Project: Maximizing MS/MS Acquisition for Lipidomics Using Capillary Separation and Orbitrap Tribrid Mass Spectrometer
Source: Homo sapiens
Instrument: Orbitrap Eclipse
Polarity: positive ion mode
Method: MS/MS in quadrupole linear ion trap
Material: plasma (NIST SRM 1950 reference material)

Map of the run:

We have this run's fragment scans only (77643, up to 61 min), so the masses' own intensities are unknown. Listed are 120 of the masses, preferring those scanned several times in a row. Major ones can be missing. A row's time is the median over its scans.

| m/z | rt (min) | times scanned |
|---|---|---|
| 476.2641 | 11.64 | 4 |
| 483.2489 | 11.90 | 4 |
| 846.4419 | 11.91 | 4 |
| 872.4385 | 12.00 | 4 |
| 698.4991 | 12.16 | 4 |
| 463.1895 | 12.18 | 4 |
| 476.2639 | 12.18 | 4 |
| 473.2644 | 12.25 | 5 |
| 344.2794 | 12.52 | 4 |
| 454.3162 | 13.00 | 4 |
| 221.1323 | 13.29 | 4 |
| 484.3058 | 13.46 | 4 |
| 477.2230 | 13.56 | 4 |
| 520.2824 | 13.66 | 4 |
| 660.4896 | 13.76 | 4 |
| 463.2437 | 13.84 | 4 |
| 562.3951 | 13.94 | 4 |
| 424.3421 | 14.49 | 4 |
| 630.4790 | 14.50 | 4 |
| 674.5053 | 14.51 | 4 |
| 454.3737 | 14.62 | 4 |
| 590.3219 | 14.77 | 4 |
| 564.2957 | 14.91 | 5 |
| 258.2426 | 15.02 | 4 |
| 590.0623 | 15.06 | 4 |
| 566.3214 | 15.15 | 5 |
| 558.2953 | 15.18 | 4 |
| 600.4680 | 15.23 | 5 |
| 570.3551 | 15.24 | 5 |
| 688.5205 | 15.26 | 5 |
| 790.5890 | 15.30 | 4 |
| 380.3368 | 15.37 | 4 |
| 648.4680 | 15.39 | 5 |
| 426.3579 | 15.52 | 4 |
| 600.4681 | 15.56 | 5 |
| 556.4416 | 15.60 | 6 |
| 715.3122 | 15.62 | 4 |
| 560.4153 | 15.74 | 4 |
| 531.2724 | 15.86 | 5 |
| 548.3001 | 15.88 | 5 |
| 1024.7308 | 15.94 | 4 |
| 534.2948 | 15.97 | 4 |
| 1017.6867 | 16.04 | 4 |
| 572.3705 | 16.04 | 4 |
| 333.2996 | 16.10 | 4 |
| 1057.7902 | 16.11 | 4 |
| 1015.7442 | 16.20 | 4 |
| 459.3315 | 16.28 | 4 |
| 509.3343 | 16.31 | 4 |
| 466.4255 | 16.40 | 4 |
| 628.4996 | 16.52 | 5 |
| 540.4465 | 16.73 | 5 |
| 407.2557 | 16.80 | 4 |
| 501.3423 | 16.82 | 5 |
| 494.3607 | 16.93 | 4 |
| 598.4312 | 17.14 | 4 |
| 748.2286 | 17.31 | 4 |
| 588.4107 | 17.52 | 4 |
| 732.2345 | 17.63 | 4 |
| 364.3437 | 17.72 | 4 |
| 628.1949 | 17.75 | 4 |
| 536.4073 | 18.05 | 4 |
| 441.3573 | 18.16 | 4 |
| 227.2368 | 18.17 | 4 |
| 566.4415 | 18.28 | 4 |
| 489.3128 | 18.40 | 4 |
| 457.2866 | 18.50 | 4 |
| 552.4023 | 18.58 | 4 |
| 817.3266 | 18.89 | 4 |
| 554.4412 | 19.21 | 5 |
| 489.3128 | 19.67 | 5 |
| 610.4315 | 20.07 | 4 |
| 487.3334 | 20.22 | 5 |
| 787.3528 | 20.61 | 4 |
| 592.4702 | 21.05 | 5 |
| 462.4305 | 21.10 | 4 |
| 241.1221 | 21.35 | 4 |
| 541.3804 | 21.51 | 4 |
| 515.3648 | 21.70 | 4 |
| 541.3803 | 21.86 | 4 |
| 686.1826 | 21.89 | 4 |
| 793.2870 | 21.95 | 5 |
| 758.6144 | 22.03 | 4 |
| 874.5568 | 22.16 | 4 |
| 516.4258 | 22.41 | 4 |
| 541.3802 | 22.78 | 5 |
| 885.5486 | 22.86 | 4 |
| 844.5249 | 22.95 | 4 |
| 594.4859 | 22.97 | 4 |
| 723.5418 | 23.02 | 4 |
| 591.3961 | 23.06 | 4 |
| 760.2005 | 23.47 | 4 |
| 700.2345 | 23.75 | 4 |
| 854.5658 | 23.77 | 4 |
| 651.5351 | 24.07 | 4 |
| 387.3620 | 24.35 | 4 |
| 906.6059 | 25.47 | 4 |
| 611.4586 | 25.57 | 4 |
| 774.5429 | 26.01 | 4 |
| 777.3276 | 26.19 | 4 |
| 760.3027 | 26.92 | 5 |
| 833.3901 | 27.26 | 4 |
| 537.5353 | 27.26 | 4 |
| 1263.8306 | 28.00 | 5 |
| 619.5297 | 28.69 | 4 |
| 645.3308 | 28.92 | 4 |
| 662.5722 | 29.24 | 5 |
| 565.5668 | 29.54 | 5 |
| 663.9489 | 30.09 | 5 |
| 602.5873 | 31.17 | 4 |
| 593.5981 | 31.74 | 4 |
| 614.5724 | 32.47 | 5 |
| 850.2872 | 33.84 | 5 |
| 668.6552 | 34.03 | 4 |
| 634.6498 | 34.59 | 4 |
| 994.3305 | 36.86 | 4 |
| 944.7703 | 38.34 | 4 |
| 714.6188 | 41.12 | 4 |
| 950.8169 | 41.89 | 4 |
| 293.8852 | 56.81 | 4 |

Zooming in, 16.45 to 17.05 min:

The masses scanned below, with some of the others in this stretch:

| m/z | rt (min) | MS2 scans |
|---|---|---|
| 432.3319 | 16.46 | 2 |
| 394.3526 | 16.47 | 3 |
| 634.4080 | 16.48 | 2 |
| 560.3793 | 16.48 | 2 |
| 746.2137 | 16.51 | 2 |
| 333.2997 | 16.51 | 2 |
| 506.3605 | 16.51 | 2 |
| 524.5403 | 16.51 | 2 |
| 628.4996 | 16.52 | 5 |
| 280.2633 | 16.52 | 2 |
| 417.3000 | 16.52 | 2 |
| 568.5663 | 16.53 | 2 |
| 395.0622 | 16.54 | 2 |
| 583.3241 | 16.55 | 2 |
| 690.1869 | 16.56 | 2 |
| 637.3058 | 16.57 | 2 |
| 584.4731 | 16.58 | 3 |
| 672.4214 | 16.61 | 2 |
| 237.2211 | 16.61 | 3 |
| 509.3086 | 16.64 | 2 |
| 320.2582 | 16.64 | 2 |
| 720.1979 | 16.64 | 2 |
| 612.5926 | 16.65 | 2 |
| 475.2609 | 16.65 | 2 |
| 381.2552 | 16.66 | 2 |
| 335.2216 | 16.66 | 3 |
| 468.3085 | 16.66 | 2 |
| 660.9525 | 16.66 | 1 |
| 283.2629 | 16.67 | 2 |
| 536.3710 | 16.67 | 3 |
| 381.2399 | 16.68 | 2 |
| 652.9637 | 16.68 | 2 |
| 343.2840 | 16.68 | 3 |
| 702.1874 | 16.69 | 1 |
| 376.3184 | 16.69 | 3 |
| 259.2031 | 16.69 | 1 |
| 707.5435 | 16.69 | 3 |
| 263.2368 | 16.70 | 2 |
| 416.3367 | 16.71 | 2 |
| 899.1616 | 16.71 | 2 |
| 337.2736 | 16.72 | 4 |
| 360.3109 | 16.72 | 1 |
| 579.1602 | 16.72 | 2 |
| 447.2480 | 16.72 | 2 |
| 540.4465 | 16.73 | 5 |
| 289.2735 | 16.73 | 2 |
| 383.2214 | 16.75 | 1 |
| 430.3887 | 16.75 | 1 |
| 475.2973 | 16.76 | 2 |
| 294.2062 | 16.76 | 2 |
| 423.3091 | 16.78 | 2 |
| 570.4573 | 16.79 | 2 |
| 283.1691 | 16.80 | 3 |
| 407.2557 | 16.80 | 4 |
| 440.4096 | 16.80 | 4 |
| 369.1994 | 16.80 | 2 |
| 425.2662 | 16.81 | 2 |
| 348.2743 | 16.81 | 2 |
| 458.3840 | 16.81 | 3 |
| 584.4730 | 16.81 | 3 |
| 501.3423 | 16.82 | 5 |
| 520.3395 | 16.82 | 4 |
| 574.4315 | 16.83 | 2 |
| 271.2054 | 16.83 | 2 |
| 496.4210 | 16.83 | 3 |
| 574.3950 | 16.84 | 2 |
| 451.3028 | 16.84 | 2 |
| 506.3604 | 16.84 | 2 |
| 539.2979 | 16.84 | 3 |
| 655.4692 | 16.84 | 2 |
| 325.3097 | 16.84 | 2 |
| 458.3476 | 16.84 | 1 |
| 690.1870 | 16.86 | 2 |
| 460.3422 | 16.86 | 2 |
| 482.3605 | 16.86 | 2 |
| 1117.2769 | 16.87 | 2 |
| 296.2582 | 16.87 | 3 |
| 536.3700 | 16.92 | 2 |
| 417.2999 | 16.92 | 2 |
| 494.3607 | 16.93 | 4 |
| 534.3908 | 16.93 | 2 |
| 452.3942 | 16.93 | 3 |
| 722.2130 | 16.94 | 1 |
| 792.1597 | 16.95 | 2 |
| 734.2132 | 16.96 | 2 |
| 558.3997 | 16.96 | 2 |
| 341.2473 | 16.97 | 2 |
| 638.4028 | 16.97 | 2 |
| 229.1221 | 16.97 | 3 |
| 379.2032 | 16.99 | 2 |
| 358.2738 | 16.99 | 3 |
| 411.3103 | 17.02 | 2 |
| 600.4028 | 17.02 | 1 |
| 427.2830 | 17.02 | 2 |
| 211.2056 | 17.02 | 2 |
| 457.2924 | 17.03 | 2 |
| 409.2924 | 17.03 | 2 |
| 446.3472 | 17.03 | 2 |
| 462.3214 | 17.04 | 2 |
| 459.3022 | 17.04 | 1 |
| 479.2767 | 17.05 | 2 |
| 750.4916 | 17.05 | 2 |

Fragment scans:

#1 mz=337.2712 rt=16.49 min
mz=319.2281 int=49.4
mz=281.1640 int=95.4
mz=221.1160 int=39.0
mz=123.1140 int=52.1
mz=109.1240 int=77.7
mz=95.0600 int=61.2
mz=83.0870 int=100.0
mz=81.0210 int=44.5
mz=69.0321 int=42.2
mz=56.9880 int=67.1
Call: No annotation.

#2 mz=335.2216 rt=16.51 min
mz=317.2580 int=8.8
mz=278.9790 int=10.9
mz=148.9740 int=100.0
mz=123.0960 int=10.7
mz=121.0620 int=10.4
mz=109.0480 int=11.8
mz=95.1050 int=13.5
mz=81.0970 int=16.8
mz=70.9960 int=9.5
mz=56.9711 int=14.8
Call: Best ion formula, uncertain: C20H31O4+. Much of the strong signal is not assigned to this ion.

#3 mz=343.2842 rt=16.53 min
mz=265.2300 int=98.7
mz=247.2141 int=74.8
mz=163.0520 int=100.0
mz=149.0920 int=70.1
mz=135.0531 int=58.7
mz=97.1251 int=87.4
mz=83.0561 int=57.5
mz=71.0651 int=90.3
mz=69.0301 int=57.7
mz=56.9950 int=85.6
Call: No confident match or formula.

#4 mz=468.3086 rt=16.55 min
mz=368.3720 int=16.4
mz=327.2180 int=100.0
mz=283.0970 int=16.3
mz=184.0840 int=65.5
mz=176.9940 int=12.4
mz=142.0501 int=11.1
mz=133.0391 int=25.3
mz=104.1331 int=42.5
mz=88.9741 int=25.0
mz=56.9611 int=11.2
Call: Best ion formula, uncertain: C22H47NO7P+. This scan alone may not settle the call.

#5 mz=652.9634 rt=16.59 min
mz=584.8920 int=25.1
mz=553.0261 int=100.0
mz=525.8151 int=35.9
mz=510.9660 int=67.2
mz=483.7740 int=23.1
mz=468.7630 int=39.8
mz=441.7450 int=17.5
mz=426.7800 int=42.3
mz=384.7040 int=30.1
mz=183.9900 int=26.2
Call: Reads as inorganic or metal-containing ion. Confidence 0.65.

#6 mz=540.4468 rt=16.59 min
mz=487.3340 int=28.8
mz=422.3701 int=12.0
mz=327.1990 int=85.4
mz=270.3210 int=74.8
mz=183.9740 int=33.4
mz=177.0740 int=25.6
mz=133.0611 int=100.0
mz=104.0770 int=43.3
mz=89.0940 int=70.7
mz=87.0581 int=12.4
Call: Best ion formula, uncertain: C28H62NO8+. This scan alone may not settle the call. Much of the strong signal is not assigned to this ion.

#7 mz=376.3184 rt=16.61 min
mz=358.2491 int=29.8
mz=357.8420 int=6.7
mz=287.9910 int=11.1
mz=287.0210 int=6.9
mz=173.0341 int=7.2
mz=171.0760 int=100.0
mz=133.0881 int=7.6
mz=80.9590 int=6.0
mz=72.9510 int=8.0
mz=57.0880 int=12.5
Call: No annotation.

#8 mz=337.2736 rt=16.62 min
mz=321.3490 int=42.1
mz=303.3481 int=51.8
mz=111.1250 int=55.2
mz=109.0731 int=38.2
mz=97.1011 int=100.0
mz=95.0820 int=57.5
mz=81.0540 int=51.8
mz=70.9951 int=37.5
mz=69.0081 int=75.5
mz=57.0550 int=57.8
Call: Best ion formula, uncertain: C21H37O3+. Much of the strong signal is not assigned to this ion.

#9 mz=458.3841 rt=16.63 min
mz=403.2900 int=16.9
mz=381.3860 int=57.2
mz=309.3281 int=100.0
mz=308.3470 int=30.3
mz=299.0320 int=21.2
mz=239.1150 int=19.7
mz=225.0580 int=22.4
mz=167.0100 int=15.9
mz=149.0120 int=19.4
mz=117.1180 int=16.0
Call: The ion is C26H52NO5+. This scan alone may not settle the call. Much of the strong signal is not assigned to this ion.

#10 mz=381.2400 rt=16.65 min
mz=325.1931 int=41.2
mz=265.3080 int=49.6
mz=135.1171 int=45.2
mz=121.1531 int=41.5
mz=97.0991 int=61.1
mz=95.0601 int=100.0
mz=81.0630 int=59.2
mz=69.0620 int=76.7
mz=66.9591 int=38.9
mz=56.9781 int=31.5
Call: No annotation.

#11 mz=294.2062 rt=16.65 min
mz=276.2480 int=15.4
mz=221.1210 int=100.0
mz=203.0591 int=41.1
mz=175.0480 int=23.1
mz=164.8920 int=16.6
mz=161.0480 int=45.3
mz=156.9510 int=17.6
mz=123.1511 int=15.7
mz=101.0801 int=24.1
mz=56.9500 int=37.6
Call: Best ion formula, uncertain: C17H28NO3+. Much of the strong signal is not assigned to this ion.

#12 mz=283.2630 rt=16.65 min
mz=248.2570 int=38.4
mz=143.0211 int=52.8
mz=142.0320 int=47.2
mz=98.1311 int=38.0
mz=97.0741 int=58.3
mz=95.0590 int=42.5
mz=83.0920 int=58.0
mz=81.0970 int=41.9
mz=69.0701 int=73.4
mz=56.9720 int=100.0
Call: Best ion formula, uncertain: C18H35O2+. Much of the strong signal is not assigned to this ion.

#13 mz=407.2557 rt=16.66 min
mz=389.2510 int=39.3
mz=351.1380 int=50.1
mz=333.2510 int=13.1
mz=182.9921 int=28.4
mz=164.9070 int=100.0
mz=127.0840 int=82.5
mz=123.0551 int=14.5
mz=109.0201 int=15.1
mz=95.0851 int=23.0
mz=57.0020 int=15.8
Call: Best ion formula, uncertain: C20H40O6P+. This ion alone may not settle the call.

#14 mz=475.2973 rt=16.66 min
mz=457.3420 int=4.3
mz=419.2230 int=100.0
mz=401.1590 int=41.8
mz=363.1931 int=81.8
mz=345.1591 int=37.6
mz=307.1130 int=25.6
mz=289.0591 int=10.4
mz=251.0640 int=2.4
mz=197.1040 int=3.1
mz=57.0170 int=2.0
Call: Best ion formula, uncertain: C28H44O4P+. This scan alone may not settle the call. Much of the strong signal is not assigned to this ion.

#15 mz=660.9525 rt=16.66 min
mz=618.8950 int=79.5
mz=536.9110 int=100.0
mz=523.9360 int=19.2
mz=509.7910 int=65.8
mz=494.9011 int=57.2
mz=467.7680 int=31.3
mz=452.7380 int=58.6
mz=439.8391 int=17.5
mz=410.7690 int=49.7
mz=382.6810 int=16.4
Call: Reads as inorganic or metal-containing ion. Confidence 0.65.

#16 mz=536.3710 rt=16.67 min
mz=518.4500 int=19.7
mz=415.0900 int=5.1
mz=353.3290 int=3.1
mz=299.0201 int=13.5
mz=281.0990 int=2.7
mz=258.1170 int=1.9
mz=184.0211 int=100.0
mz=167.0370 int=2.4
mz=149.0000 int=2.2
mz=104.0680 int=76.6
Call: The ion is C27H55NO7P+. This scan alone may not settle the call. Much of the strong signal is not assigned to this ion.

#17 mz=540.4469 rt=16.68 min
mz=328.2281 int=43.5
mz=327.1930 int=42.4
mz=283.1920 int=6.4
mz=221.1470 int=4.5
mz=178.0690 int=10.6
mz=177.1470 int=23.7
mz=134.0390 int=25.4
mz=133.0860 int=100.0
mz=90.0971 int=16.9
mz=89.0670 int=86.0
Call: C28H62NO8+; most likely C28H58O8 as [M+NH4]+. No structure assigned.

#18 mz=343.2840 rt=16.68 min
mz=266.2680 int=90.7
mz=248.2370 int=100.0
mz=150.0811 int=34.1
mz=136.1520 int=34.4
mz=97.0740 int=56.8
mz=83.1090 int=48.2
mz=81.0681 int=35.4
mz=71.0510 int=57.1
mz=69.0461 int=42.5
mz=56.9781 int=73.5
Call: The ion is C20H39O4+. This scan alone may not settle the call. Much of the strong signal is not assigned to this ion.

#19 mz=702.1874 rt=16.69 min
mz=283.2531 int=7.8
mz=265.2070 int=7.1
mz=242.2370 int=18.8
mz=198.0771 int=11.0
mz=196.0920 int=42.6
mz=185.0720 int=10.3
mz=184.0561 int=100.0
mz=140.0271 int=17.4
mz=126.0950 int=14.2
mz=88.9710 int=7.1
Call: Formula only (level 4): C30H34ClF2N3O12, [M+H]+.
Peaks:
- 198.0771 = C6H13FNO5+

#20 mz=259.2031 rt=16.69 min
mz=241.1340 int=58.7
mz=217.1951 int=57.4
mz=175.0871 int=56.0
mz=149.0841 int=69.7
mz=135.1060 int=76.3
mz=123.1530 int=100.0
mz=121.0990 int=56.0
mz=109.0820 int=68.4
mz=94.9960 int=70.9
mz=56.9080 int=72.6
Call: The ion is C16H28NaO+. This ion alone may not settle the call.

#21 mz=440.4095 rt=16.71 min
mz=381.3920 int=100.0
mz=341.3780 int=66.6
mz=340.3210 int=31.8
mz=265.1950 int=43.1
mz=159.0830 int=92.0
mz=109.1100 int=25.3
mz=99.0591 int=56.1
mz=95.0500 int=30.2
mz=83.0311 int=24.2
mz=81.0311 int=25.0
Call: The ion is C27H54NO3+. This scan alone may not settle the call. Much of the strong signal is not assigned to this ion.

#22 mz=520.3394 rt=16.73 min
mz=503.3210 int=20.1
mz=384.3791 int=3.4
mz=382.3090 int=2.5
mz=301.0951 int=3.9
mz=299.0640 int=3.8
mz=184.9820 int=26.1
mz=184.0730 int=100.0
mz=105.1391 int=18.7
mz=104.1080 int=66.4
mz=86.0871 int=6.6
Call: lysophosphatidylcholine; LPC 18:2; C26H50NO7P; [M+H]+.
Peaks:
- 184.0730 = C5H15NO4P+

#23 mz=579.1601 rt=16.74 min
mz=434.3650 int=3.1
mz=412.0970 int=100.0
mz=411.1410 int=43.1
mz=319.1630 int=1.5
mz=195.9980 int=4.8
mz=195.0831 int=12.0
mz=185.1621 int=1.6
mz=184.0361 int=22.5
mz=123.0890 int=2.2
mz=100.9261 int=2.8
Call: Not annotated.

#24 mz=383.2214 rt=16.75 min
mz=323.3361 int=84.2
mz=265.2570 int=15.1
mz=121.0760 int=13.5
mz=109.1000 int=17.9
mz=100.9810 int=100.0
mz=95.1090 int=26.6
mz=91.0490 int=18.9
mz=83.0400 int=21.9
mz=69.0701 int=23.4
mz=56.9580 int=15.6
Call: Not annotated.

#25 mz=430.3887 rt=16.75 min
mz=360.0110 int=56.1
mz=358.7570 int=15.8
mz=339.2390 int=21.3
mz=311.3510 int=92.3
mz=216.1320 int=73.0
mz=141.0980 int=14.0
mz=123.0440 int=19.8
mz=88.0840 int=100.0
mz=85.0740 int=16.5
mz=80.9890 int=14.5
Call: Best ion formula, uncertain: C25H52NO4+. Much of the strong signal is not assigned to this ion.

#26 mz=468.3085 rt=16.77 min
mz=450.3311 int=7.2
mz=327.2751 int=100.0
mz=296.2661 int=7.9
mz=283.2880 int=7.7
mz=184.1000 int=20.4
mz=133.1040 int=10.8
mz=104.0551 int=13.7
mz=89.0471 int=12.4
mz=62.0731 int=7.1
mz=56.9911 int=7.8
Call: Best ion formula, uncertain: C22H47NO7P+. Confidence 0.66.

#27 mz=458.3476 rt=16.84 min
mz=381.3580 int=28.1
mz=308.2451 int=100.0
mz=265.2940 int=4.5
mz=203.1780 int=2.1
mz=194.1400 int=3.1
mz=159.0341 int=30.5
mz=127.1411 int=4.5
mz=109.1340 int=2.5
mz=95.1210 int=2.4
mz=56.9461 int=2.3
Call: Best ion formula, uncertain: C25H48NO6+. This ion alone may not settle the call.

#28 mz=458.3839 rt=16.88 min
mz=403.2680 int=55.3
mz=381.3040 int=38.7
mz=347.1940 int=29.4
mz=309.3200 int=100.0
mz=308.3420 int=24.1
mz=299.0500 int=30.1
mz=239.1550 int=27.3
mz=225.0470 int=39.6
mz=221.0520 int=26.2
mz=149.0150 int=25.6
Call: The ion is C26H52NO5+. This scan alone may not settle the call. Much of the strong signal is not assigned to this ion.

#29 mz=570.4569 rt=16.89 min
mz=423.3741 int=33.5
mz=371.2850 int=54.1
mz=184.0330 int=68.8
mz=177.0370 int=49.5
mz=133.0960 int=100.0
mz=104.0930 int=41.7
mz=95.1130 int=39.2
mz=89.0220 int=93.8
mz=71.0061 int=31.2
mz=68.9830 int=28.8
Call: Not annotated.

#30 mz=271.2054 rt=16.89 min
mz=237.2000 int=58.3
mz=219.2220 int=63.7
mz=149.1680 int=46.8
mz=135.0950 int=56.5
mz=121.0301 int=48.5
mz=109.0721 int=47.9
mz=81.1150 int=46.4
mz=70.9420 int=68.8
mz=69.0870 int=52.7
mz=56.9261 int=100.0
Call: Unassigned.

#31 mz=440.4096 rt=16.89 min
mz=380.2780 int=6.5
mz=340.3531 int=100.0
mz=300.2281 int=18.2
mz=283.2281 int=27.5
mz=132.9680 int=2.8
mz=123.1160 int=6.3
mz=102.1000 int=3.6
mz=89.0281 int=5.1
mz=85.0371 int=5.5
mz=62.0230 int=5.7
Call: The ion is C27H54NO3+. This scan alone may not settle the call.

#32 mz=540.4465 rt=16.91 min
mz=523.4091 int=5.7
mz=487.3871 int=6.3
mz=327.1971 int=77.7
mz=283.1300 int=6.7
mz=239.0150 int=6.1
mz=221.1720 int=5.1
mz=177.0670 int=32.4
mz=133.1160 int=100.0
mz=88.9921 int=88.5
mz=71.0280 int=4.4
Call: The ion is C28H62NO8+. This scan alone may not settle the call. Much of the strong signal is not assigned to this ion.

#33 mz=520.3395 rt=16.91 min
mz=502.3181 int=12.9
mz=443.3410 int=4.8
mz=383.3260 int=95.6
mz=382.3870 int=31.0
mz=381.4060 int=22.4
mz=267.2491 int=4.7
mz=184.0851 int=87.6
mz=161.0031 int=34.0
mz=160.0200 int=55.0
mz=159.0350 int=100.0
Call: The ion is C26H51NO7P+. This scan alone may not settle the call.

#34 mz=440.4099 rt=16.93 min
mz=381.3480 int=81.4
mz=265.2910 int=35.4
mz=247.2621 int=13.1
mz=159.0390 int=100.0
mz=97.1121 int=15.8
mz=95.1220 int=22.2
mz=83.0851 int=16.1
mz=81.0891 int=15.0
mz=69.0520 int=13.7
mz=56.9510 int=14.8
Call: The ion is C27H54NO3+. This scan alone may not settle the call. Much of the strong signal is not assigned to this ion.

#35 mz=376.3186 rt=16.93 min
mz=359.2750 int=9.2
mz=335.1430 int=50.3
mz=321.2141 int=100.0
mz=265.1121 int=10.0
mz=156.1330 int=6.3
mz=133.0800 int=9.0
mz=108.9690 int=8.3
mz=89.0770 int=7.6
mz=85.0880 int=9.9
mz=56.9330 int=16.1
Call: The ion is C22H43NNaO2+. This ion alone may not settle the call. Much of the strong signal is not assigned to this ion.

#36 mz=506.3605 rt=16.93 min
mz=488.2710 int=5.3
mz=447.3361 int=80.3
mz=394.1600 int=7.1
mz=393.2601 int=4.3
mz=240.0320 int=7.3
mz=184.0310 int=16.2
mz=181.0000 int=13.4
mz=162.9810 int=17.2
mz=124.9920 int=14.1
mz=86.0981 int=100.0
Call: Best ion formula, uncertain: C26H53NO6P+.

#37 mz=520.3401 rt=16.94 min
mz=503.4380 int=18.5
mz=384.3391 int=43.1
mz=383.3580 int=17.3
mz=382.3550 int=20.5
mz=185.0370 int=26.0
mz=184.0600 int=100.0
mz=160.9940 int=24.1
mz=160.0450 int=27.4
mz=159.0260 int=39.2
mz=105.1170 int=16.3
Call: Best ion formula, uncertain: C26H51NO7P+. This scan alone may not settle the call.

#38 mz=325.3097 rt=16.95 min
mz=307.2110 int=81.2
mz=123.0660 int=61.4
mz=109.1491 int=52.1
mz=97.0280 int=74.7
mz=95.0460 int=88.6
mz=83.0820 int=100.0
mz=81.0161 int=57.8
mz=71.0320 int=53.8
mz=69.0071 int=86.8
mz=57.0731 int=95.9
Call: No confident match or formula.

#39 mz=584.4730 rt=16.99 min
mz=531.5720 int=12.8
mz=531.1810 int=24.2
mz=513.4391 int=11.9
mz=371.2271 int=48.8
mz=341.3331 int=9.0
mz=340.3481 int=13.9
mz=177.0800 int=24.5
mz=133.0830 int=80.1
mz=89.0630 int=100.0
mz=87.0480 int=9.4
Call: C30H66NO9+; most likely C30H62O9 as [M+NH4]+. No structure assigned. Much of the strong signal is not assigned to this ion.

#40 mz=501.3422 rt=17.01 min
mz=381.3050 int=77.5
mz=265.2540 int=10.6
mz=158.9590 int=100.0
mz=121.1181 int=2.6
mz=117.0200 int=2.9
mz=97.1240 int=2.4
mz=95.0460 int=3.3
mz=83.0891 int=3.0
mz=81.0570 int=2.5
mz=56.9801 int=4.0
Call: The ion is C27H49O8+. This scan alone may not settle the call. Much of the strong signal is not assigned to this ion.

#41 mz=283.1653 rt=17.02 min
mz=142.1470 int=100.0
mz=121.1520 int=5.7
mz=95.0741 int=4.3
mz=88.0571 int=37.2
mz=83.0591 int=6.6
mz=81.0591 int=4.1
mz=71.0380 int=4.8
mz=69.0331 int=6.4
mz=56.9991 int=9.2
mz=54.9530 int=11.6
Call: Best ion formula, uncertain: C14H23N2O4+. This scan alone may not settle the call.

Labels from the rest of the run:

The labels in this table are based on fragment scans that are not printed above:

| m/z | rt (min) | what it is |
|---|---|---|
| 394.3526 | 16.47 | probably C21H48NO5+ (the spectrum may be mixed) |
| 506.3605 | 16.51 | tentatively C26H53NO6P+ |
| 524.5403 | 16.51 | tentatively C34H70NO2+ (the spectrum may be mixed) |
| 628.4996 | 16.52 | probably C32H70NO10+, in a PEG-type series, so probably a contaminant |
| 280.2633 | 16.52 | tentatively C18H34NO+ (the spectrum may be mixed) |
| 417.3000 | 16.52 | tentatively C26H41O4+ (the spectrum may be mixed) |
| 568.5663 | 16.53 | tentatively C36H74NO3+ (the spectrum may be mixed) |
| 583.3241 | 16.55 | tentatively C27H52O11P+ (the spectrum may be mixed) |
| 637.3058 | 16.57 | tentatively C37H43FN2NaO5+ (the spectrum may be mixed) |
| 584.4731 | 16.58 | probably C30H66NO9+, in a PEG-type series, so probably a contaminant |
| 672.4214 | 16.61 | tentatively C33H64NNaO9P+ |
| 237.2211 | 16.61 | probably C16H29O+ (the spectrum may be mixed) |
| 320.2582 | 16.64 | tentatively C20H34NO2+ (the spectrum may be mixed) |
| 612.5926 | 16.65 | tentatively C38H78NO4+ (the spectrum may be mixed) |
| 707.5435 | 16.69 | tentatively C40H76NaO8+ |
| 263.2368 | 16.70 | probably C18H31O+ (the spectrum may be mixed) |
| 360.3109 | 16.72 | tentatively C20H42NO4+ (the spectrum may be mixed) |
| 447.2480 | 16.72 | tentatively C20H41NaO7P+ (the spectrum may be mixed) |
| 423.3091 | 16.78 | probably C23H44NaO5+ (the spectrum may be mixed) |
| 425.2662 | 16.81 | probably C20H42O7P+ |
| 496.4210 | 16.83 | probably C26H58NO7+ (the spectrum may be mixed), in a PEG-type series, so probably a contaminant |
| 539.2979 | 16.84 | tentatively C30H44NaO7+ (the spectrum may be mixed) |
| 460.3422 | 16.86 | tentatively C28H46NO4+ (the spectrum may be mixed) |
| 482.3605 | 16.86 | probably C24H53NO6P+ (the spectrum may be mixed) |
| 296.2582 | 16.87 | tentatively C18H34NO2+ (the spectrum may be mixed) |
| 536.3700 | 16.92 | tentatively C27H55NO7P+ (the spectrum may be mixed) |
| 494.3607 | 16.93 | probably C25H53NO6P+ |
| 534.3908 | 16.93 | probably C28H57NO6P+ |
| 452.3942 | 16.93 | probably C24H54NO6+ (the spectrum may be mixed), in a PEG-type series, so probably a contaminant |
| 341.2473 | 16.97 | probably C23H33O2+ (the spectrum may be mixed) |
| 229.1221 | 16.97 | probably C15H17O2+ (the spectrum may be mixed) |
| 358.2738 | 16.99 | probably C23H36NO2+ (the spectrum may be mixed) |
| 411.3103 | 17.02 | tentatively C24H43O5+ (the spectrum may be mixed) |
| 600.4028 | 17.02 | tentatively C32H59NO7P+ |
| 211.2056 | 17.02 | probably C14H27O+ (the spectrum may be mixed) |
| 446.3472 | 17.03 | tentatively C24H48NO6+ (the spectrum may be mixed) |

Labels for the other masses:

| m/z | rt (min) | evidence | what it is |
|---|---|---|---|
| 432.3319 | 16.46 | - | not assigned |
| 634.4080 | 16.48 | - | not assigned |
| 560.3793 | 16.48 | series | probably a PEG-type polymer or detergent, in a series with steps of C2H4O |
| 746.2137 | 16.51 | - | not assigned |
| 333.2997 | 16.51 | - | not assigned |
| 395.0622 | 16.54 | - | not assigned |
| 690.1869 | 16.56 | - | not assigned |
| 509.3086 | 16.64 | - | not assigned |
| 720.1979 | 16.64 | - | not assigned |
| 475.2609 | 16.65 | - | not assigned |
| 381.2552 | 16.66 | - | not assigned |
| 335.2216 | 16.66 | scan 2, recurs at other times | tentatively C20H31O4+ (the spectrum may be mixed) (perhaps background, or a peak's tail) |
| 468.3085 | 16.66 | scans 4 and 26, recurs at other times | tentatively C22H47NO7P+ (perhaps background, or a peak's tail) |
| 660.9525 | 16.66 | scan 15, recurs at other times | probably an inorganic or metal-containing ion (perhaps background, or a peak's tail) |
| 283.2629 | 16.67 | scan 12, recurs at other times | tentatively C18H35O2+ (the spectrum may be mixed) (perhaps background, or a peak's tail) |
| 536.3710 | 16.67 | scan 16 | probably C27H55NO7P+ (the spectrum may be mixed) |
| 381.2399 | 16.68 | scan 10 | not assigned |
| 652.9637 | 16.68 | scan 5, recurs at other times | probably an inorganic or metal-containing ion (perhaps background, or a peak's tail) |
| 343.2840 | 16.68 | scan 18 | probably C20H39O4+ (the spectrum may be mixed) |
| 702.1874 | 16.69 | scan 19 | probably C30H34ClF2N3O12 [M+H]+ |
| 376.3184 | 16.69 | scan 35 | probably C22H43NNaO2+ (the spectrum may be mixed) |
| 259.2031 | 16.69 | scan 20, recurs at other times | probably C16H28NaO+ (perhaps background, or a peak's tail) |
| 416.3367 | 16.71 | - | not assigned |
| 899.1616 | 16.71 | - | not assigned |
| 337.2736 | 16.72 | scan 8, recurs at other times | tentatively C21H37O3+ (the spectrum may be mixed) (perhaps background, or a peak's tail) |
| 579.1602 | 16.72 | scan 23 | not assigned |
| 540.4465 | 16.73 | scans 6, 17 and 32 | probably C28H58O8 [M+NH4]+, in a PEG-type series, so probably a contaminant |
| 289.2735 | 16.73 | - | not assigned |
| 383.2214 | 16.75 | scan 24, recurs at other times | not assigned (perhaps background, or a peak's tail) |
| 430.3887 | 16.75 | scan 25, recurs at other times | tentatively C25H52NO4+ (the spectrum may be mixed) (perhaps background, or a peak's tail) |
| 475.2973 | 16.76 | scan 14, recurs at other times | tentatively C28H44O4P+ (the spectrum may be mixed) (perhaps background, or a peak's tail) |
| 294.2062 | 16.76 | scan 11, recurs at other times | tentatively C17H28NO3+ (the spectrum may be mixed) (perhaps background, or a peak's tail) |
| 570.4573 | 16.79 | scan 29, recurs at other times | not assigned (perhaps background, or a peak's tail) |
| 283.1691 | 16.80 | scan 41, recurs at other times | tentatively C14H23N2O4+ (perhaps background, or a peak's tail) |
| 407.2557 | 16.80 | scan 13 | tentatively C20H40O6P+ |
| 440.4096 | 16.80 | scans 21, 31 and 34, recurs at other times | probably C27H54NO3+ (the spectrum may be mixed) (perhaps background, or a peak's tail) |
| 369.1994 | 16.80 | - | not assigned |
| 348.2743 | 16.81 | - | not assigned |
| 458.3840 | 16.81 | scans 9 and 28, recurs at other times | probably C26H52NO5+ (the spectrum may be mixed) (perhaps background, or a peak's tail) |
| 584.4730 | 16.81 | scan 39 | probably C30H62O9 [M+NH4]+ (the spectrum may be mixed), in a PEG-type series, so probably a contaminant |
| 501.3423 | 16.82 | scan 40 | probably C27H49O8+ (the spectrum may be mixed) |
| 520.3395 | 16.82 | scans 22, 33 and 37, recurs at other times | LPC 18:2, C26H50NO7P [M+H]+ (perhaps background, or a peak's tail) |
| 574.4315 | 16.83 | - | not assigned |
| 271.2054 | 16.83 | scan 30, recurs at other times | not assigned (perhaps background, or a peak's tail) |
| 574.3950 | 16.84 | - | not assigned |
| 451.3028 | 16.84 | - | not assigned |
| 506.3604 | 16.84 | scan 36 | tentatively C26H53NO6P+ |
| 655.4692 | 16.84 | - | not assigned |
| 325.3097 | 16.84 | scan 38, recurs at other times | not assigned (perhaps background, or a peak's tail) |
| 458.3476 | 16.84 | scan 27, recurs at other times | tentatively C25H48NO6+ (perhaps background, or a peak's tail) |
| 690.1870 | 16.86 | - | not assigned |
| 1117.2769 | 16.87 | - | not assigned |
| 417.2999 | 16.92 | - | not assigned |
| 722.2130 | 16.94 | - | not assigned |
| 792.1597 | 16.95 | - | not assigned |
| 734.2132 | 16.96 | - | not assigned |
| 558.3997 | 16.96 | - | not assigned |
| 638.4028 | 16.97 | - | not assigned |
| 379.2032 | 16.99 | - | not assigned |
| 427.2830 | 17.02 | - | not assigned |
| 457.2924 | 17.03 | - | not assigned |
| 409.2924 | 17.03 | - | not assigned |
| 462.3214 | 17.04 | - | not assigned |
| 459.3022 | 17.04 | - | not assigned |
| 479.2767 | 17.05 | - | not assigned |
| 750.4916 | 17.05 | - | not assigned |